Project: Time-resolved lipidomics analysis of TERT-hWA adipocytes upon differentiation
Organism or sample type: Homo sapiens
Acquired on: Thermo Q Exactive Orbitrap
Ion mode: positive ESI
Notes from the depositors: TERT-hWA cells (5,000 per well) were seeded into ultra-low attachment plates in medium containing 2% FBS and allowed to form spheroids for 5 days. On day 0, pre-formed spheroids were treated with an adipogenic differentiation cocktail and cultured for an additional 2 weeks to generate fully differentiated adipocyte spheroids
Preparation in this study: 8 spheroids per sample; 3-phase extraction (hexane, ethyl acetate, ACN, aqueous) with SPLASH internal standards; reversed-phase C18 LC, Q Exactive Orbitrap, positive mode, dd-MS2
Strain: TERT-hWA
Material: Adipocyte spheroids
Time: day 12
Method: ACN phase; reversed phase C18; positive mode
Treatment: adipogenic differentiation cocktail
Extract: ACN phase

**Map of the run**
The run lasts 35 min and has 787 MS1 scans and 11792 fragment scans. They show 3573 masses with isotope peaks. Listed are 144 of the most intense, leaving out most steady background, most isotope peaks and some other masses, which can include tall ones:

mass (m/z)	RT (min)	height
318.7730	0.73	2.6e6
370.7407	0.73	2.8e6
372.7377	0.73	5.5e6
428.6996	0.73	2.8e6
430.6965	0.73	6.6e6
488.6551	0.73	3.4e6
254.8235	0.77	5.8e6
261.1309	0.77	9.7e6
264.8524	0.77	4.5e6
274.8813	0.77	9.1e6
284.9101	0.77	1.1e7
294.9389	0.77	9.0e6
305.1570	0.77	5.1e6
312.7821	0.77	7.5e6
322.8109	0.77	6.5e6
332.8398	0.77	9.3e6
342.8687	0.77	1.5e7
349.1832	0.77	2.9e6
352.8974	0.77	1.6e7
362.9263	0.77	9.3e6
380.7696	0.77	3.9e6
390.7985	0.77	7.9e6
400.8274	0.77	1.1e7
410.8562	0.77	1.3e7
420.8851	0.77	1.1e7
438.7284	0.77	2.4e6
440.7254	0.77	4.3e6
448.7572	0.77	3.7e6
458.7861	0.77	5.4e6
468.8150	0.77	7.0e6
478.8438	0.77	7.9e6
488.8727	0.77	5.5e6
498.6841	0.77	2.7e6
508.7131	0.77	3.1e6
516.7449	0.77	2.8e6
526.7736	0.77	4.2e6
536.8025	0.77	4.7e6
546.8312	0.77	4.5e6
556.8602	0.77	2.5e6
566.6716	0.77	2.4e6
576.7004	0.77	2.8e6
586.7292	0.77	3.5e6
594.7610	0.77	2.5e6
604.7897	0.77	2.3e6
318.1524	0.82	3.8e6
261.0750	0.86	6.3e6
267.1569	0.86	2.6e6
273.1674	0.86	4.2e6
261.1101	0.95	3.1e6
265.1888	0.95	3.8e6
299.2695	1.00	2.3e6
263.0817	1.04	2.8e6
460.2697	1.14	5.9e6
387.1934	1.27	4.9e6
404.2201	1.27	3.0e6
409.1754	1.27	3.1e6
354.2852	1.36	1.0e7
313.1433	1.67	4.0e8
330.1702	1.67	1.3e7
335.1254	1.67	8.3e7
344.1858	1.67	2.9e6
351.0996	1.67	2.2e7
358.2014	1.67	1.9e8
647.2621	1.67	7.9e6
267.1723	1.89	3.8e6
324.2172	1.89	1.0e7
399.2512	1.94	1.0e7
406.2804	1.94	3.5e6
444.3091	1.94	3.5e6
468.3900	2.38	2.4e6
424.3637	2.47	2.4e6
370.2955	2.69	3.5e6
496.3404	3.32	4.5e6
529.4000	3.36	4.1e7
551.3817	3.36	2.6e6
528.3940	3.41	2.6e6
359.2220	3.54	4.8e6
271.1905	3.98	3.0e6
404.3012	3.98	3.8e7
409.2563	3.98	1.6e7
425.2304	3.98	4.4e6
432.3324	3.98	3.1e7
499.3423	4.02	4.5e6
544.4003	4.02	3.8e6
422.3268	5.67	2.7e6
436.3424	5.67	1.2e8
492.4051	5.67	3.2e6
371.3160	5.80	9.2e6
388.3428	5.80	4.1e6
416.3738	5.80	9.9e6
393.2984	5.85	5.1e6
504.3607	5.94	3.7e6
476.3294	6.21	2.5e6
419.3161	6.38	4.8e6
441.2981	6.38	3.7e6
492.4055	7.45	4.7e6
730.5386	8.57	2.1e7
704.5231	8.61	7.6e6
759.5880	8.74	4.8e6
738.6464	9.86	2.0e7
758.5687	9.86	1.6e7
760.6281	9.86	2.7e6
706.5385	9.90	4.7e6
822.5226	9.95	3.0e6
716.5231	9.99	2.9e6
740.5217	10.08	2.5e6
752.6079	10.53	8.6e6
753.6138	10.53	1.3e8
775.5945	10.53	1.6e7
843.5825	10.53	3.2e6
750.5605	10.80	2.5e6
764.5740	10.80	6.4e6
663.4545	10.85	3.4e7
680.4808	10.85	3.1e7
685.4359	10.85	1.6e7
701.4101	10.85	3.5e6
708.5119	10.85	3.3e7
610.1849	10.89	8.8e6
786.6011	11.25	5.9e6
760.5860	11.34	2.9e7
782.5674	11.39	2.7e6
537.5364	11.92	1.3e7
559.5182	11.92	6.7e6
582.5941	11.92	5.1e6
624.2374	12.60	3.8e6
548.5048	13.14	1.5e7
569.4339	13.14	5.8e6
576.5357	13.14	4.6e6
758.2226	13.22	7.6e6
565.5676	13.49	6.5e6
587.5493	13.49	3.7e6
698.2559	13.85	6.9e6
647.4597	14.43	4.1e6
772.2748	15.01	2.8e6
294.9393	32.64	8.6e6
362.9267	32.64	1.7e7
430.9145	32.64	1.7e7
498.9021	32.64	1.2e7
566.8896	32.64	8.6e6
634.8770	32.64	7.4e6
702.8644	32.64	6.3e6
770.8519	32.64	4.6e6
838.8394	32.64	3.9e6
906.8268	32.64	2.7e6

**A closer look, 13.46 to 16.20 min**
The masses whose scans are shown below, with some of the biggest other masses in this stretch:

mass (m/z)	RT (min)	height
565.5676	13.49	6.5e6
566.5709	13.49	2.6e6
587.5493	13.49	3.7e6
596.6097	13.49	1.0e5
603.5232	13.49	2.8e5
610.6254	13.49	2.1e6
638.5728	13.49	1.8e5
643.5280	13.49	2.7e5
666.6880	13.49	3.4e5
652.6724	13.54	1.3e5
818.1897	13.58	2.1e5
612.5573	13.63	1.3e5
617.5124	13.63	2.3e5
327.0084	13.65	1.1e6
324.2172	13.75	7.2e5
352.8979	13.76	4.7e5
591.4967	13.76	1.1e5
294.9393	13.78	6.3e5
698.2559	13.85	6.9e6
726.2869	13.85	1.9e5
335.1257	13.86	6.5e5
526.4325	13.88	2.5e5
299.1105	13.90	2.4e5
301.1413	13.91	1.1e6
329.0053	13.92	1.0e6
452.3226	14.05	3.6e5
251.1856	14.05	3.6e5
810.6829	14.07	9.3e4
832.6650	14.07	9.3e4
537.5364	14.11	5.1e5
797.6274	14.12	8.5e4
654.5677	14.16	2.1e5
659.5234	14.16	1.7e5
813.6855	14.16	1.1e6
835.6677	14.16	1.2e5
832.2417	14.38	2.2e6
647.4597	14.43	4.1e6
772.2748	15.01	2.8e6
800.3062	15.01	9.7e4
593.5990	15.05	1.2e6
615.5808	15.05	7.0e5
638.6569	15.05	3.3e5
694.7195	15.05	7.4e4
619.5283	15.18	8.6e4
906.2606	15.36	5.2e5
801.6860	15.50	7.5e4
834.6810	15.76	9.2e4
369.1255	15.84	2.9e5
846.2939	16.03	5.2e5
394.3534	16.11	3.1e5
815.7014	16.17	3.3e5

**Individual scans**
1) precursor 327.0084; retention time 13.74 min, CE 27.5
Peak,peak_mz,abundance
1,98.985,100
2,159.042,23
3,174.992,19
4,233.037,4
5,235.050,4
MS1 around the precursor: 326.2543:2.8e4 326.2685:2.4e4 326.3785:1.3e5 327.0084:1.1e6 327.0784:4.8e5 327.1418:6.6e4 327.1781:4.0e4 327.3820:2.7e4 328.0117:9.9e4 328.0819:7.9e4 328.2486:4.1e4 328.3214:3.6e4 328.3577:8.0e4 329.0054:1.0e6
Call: Best ion formula, uncertain: C9H19Cl3O4P+.

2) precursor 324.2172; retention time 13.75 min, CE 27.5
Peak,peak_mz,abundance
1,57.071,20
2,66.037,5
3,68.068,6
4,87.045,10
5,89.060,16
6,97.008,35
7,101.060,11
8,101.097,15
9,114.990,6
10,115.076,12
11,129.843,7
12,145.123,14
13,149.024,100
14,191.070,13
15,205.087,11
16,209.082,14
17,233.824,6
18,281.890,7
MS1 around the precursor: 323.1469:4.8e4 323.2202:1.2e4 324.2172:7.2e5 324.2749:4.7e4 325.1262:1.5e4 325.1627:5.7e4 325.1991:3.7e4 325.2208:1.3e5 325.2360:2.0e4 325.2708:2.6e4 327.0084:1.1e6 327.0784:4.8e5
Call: C18H30NO4+; most likely C18H26O4 as [M+NH4]+. No structure assigned. Class: Benzene and substituted derivatives.
Structure candidates for C18H26O4 [M+NH4]+, most likely first:
- 2-O-heptyl 1-O-propyl benzene-1,2-dicarboxylate, CCCCCCCOC(=O)c1ccccc1C(=O)OCCC (16%)
- CCCOC(=O)c1ccccc1C(=O)OC(C(C)C)C(C)C (6%)
- 4-O-heptyl 1-O-propyl benzene-1,4-dicarboxylate, CCCCCCCOC(=O)c1ccc(C(=O)OCCC)cc1 (5%)
- 3-O-heptyl 1-O-propyl benzene-1,3-dicarboxylate, CCCCCCCOC(=O)c1cccc(C(=O)OCCC)c1 (3%)
- none of these (70%)

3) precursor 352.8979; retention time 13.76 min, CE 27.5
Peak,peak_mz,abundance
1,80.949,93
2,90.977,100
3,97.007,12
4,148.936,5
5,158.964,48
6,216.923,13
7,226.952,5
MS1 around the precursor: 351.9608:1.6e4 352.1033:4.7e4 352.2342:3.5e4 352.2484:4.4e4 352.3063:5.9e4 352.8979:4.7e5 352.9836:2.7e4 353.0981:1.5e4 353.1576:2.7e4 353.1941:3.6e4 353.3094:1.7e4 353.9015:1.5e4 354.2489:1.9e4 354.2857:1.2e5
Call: Reads as inorganic or metal-containing ion.

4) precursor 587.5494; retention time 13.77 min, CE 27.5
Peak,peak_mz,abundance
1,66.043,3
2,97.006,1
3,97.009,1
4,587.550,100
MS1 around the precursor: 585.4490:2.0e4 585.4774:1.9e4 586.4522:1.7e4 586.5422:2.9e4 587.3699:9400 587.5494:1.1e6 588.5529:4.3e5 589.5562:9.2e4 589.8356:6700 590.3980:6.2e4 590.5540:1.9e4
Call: Tentatively N-[2-(hexadecanoylamino)ethyl]octadecanamide, CCCCCCCCCCCCCCCCCC(=O)NCCNC(=O)CCCCCCCCCCCCCCC or a related isomer (C36H72N2O2, [M+Na]+). Another ion of the same compound would help confirm this.

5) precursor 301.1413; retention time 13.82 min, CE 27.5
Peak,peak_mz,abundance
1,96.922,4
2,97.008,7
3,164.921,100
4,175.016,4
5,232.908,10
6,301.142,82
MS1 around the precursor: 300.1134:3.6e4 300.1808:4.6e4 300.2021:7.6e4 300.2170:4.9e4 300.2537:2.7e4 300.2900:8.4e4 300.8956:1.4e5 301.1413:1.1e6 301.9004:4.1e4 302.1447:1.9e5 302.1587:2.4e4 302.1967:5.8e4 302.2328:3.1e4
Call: Composition C16H22NaO4+; not identified further. Another ion of the same compound would help confirm this. Much of the strong signal is not assigned to this ion.

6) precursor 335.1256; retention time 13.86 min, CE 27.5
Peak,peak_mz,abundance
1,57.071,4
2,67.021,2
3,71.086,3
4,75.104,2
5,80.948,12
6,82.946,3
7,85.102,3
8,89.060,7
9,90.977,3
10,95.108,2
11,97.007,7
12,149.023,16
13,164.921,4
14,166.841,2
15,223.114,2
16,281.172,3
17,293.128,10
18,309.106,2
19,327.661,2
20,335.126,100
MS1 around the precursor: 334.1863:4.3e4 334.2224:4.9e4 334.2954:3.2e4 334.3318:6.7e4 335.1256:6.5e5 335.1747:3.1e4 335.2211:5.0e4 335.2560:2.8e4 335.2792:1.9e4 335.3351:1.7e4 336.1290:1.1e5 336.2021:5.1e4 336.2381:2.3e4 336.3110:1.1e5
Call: Composition C19H20NaO4+; not identified further. Another ion of the same compound would help confirm this.

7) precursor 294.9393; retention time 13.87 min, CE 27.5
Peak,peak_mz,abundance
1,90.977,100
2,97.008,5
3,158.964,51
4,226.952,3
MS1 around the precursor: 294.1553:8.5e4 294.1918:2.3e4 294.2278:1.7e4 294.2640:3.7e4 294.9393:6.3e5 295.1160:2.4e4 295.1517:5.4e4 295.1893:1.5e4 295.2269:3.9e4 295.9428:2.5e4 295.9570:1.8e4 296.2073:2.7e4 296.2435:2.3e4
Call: Reads as salt cluster ion.

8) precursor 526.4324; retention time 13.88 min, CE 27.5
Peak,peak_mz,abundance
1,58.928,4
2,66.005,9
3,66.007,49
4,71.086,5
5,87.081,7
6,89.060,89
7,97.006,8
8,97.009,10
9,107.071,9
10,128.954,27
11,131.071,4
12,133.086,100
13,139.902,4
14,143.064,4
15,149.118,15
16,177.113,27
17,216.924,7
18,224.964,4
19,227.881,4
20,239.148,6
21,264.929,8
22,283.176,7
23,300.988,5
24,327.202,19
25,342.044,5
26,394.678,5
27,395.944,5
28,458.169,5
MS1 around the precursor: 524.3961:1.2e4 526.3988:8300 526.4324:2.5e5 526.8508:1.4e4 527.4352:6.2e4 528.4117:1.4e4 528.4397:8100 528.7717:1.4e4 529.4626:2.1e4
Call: C27H60NO8+; most likely C27H56O8 as [M+NH4]+. No structure assigned.
Structure candidates for C27H56O8 [M+NH4]+, most likely first:
- CCCCCCCCCCCCCOCCOCCOCCOCCOCCOCCOCCO (27%)
- CC(C)CCCCCCCCCCOCCOCCOCCOCCOCCOCCOCCO (7%)
- CCCCCCCCCCCC(C)OCCOCCOCCOCCOCCOCCOCCO (in silico) (4%)
- none of these (62%)

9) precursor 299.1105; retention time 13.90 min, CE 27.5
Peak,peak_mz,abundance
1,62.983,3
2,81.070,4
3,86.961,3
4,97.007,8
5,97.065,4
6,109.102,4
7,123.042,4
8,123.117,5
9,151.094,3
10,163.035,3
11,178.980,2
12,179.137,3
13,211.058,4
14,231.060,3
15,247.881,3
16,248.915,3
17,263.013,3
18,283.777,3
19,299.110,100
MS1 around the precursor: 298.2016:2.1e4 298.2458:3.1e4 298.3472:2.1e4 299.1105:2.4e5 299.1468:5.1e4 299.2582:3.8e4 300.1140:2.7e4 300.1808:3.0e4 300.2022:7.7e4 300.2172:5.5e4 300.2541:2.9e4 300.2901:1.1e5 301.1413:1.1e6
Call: Best ion formula, uncertain: C12H20NaO7+. This scan alone may not settle the call.

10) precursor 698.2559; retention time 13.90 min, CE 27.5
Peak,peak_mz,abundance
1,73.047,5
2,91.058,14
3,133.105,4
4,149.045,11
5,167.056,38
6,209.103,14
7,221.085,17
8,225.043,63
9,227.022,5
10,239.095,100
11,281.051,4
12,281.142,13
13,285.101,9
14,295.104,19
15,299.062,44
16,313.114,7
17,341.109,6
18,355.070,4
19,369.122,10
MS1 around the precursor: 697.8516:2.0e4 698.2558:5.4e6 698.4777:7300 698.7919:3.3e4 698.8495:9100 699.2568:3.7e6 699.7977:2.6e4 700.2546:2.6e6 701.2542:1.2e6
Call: Reads as siloxane background ion.

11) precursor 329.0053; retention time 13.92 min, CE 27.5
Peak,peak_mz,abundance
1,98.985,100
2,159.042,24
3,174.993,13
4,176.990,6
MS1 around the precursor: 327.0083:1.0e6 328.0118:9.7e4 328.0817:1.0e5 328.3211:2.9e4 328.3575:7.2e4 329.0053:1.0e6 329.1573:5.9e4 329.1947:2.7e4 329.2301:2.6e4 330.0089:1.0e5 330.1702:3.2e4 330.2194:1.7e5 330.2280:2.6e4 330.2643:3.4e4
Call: Best ion formula, uncertain: C9H19Cl3O4P+. The selected precursor is its M+2 isotope peak.

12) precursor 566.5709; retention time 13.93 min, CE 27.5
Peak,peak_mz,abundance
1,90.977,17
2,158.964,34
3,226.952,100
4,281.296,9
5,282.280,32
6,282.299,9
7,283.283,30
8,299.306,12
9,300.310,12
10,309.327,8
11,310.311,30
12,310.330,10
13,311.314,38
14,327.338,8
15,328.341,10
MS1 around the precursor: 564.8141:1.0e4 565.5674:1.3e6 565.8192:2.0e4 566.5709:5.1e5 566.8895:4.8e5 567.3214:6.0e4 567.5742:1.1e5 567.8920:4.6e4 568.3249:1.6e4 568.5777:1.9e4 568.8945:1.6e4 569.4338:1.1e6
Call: Composition C36H73N2O2+; not identified further. The selected precursor is its M+1 isotope peak.

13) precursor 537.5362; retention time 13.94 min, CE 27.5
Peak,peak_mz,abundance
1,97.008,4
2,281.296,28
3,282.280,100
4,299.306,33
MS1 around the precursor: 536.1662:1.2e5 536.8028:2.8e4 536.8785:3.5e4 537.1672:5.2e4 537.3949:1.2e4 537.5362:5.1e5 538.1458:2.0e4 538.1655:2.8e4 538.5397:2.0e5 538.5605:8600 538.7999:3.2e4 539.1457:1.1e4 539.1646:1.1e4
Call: [M+H]+ of C34H68N2O2; probably N-[2-(hexadecanoylamino)ethyl]hexadecanamide, CCCCCCCCCCCCCCCC(=O)NCCNC(=O)CCCCCCCCCCCCCCC or a near isomer. Class: Fatty Acyls.

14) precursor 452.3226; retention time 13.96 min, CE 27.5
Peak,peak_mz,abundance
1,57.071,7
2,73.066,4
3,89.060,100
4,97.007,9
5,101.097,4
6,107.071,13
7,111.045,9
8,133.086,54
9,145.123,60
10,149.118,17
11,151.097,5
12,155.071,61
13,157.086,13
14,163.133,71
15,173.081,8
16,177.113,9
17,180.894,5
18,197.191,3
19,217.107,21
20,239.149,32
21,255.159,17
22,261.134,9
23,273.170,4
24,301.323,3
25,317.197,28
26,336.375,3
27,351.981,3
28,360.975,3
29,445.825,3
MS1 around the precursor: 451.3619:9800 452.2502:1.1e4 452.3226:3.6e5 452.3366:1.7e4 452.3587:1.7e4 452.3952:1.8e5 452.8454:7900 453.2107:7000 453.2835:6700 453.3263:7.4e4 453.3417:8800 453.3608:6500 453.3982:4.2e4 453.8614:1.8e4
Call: Assigned product ions: 163.133 C8H19O3+, 89.060 C4H9O2+. Likely Bis[2-(2-butoxyethoxy)ethyl] hexandioate, CCCCOCCOCCOC(=O)CCCCC(=O)OCCOCCOCCCC (C22H42O8, [M+NH4]+).
Structure candidates for C22H42O8 [M+NH4]+, most likely first:
- Bis[2-(2-butoxyethoxy)ethyl] hexandioate, CCCCOCCOCCOC(=O)CCCCC(=O)OCCOCCOCCCC (72%)
- none of these (28%)

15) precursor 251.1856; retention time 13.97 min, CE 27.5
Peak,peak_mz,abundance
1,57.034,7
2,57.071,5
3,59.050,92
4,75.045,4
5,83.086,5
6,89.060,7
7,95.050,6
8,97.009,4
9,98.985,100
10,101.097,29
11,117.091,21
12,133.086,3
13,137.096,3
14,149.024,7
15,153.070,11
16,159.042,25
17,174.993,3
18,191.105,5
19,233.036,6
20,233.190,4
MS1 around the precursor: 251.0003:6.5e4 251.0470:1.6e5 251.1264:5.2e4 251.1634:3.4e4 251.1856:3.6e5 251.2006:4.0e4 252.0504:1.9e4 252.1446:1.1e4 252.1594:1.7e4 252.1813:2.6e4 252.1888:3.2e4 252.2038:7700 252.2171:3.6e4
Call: C12H27O5+; most likely C12H26O5 as [M+H]+. No structure assigned. Class: Organooxygen compounds. The spectrum may be mixed.
Structure candidates for C12H26O5 [M+H]+, most likely first:
- Tetrapropylene glycol, CC(O)COC(C)COC(C)COC(C)CO (31%)
- 1-[2-[2-(2-hydroxypropoxy)propoxy]propoxy]propan-2-ol, CC(O)COCC(C)OCC(C)OCC(C)O (6%)
- 3-[3-[3-(3-hydroxypropoxy)propoxy]propoxy]propan-1-ol, OCCCOCCCOCCCOCCCO (5%)
- CC(O)COC(C)COCC(C)OCC(C)O (3%)
- none of these (55%)

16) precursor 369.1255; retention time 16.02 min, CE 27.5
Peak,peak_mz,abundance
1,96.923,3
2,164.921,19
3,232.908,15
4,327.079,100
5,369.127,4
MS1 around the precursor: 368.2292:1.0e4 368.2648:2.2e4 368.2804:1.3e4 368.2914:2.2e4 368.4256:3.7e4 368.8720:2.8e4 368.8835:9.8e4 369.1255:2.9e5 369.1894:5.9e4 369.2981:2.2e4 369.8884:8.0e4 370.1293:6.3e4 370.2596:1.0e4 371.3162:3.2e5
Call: C21H22O4P+; most likely C21H21O4P as [M+H]+. No structure assigned. Class: Organic phosphoric acids and derivatives.
Structure candidates for C21H21O4P [M+H]+, most likely first:
- 2-Isopropylphenyl diphenyl phosphate, CC(C)c1ccccc1OP(=O)(Oc1ccccc1)Oc1ccccc1 (24%)
- diphenyl (4-propan-2-ylphenyl) phosphate, CC(C)c1ccc(OP(=O)(Oc2ccccc2)Oc2ccccc2)cc1 (7%)
- none of these (69%)

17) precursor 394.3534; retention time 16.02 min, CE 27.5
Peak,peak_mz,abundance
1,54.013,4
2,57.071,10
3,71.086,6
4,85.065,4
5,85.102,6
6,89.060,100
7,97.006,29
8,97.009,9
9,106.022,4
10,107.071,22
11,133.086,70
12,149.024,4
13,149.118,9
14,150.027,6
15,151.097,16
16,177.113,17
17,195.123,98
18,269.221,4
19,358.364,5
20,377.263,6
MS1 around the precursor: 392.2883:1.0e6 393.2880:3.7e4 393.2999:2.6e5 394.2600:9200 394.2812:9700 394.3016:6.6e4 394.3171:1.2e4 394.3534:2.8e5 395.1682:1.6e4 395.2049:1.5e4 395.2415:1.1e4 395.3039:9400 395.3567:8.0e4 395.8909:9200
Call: C21H48NO5+; most likely C21H44O5 as [M+NH4]+. No structure assigned. Class: Organooxygen compounds.
Structure candidates for C21H44O5 [M+NH4]+, most likely first:
- 2-[2-[2-(2-tridecoxyethoxy)ethoxy]ethoxy]ethanol, CCCCCCCCCCCCCOCCOCCOCCOCCO (13%)
- 2-[2-[2-(2-tridecan-7-yloxyethoxy)ethoxy]ethoxy]ethanol, CCCCCCC(CCCCCC)OCCOCCOCCOCCO (6%)
- CCCCCCCCCCCC(C)OCCOCCOCCOCCO (in silico) (4%)
- none of these (77%)

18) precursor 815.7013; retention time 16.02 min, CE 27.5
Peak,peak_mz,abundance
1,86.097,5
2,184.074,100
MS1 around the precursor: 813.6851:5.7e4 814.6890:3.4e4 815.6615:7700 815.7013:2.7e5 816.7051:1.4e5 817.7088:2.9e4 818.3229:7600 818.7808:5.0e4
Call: Level 3: SM 42:1;O2 | C47H95N2O6P | [M+H]+.

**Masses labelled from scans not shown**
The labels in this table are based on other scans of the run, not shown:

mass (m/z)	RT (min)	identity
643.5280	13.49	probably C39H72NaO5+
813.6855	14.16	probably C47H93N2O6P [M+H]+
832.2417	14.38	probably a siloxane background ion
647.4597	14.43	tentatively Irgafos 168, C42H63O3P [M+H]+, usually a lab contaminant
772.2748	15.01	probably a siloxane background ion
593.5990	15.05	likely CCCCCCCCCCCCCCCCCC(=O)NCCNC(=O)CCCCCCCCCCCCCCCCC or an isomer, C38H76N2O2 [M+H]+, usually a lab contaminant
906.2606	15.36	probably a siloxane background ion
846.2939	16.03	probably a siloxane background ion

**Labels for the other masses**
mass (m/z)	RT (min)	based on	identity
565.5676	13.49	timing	probably [M+H]+ of the molecule that gives 587.5493 (tentatively N-[2-(hexadecanoylamino)ethyl]octadecanamide or an isomer), usually a lab contaminant
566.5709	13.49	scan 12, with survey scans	probably an isotope peak of 565.5676
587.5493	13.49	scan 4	tentatively N-[2-(hexadecanoylamino)ethyl]octadecanamide or an isomer, C36H72N2O2 [M+Na]+, usually a lab contaminant
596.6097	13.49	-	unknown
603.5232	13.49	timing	probably [M+K]+ of the molecule that gives 587.5493 (tentatively N-[2-(hexadecanoylamino)ethyl]octadecanamide or an isomer), usually a lab contaminant
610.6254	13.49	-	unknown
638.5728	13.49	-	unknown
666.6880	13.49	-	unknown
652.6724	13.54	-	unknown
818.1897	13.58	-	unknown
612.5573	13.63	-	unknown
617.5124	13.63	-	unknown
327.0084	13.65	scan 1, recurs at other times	tentatively C9H19Cl3O4P+ (perhaps background, or a peak's tail)
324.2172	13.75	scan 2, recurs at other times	probably C18H26O4 [M+NH4]+ (perhaps background, or a peak's tail)
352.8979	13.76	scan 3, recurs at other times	probably an inorganic or metal-containing ion (perhaps background, or a peak's tail)
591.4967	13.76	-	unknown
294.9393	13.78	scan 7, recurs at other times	probably a salt cluster ion (perhaps background, or a peak's tail)
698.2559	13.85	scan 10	probably a siloxane background ion
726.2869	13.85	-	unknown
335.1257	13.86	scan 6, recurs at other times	probably C19H20NaO4+ (perhaps background, or a peak's tail)
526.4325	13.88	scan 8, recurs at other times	probably C27H56O8 [M+NH4]+ (perhaps background, or a peak's tail)
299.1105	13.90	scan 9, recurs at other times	tentatively C12H20NaO7+ (perhaps background, or a peak's tail)
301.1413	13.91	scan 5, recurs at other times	probably C16H22NaO4+ (the spectrum may be mixed) (perhaps background, or a peak's tail)
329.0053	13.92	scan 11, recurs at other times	perhaps an isotope peak of C9H19Cl3O4P+ (perhaps background, or a peak's tail)
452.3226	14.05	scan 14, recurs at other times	likely Bis[2-(2-butoxyethoxy)ethyl] hexandioate, C22H42O8 [M+NH4]+, usually a lab contaminant (perhaps background, or a peak's tail)
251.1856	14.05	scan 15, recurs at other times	probably C12H26O5 [M+H]+ (the spectrum may be mixed) (perhaps background, or a peak's tail)
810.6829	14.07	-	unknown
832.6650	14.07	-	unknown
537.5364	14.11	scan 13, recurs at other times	likely N-[2-(hexadecanoylamino)ethyl]hexadecanamide or an isomer, C34H68N2O2 [M+H]+, usually a lab contaminant (perhaps background, or a peak's tail)
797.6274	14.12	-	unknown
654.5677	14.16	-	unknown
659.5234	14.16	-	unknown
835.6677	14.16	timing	probably [M+Na]+ of the molecule that gives 813.6855 (C47H93N2O6P)
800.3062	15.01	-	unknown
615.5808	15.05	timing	probably [M+Na]+ of the molecule that gives 593.5990 (C38H76N2O2), usually a lab contaminant
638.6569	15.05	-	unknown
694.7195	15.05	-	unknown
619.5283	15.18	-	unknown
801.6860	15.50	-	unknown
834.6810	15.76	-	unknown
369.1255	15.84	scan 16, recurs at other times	probably C21H21O4P [M+H]+ (perhaps background, or a peak's tail)
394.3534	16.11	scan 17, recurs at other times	probably C21H44O5 [M+NH4]+ (perhaps background, or a peak's tail)
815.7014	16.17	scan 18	SM 42:1;O2, C47H95N2O6P [M+H]+

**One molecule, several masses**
- At 13.49 min, 3 masses probably come from one molecule, tentatively N-[2-(hexadecanoylamino)ethyl]octadecanamide or an isomer (C36H72N2O2), usually a lab contaminant: 587.5493 [M+Na]+, 565.5676 [M+H]+ and 603.5232 [M+K]+.
- At 14.16 min, 2 masses probably come from one molecule, C47H93N2O6P: 813.6855 [M+H]+ and 835.6677 [M+Na]+.
- At 15.05 min, 2 masses probably come from one molecule, likely CCCCCCCCCCCCCCCCCC(=O)NCCNC(=O)CCCCCCCCCCCCCCCCC or an isomer (C38H76N2O2), usually a lab contaminant: 593.5990 [M+H]+ and 615.5808 [M+Na]+.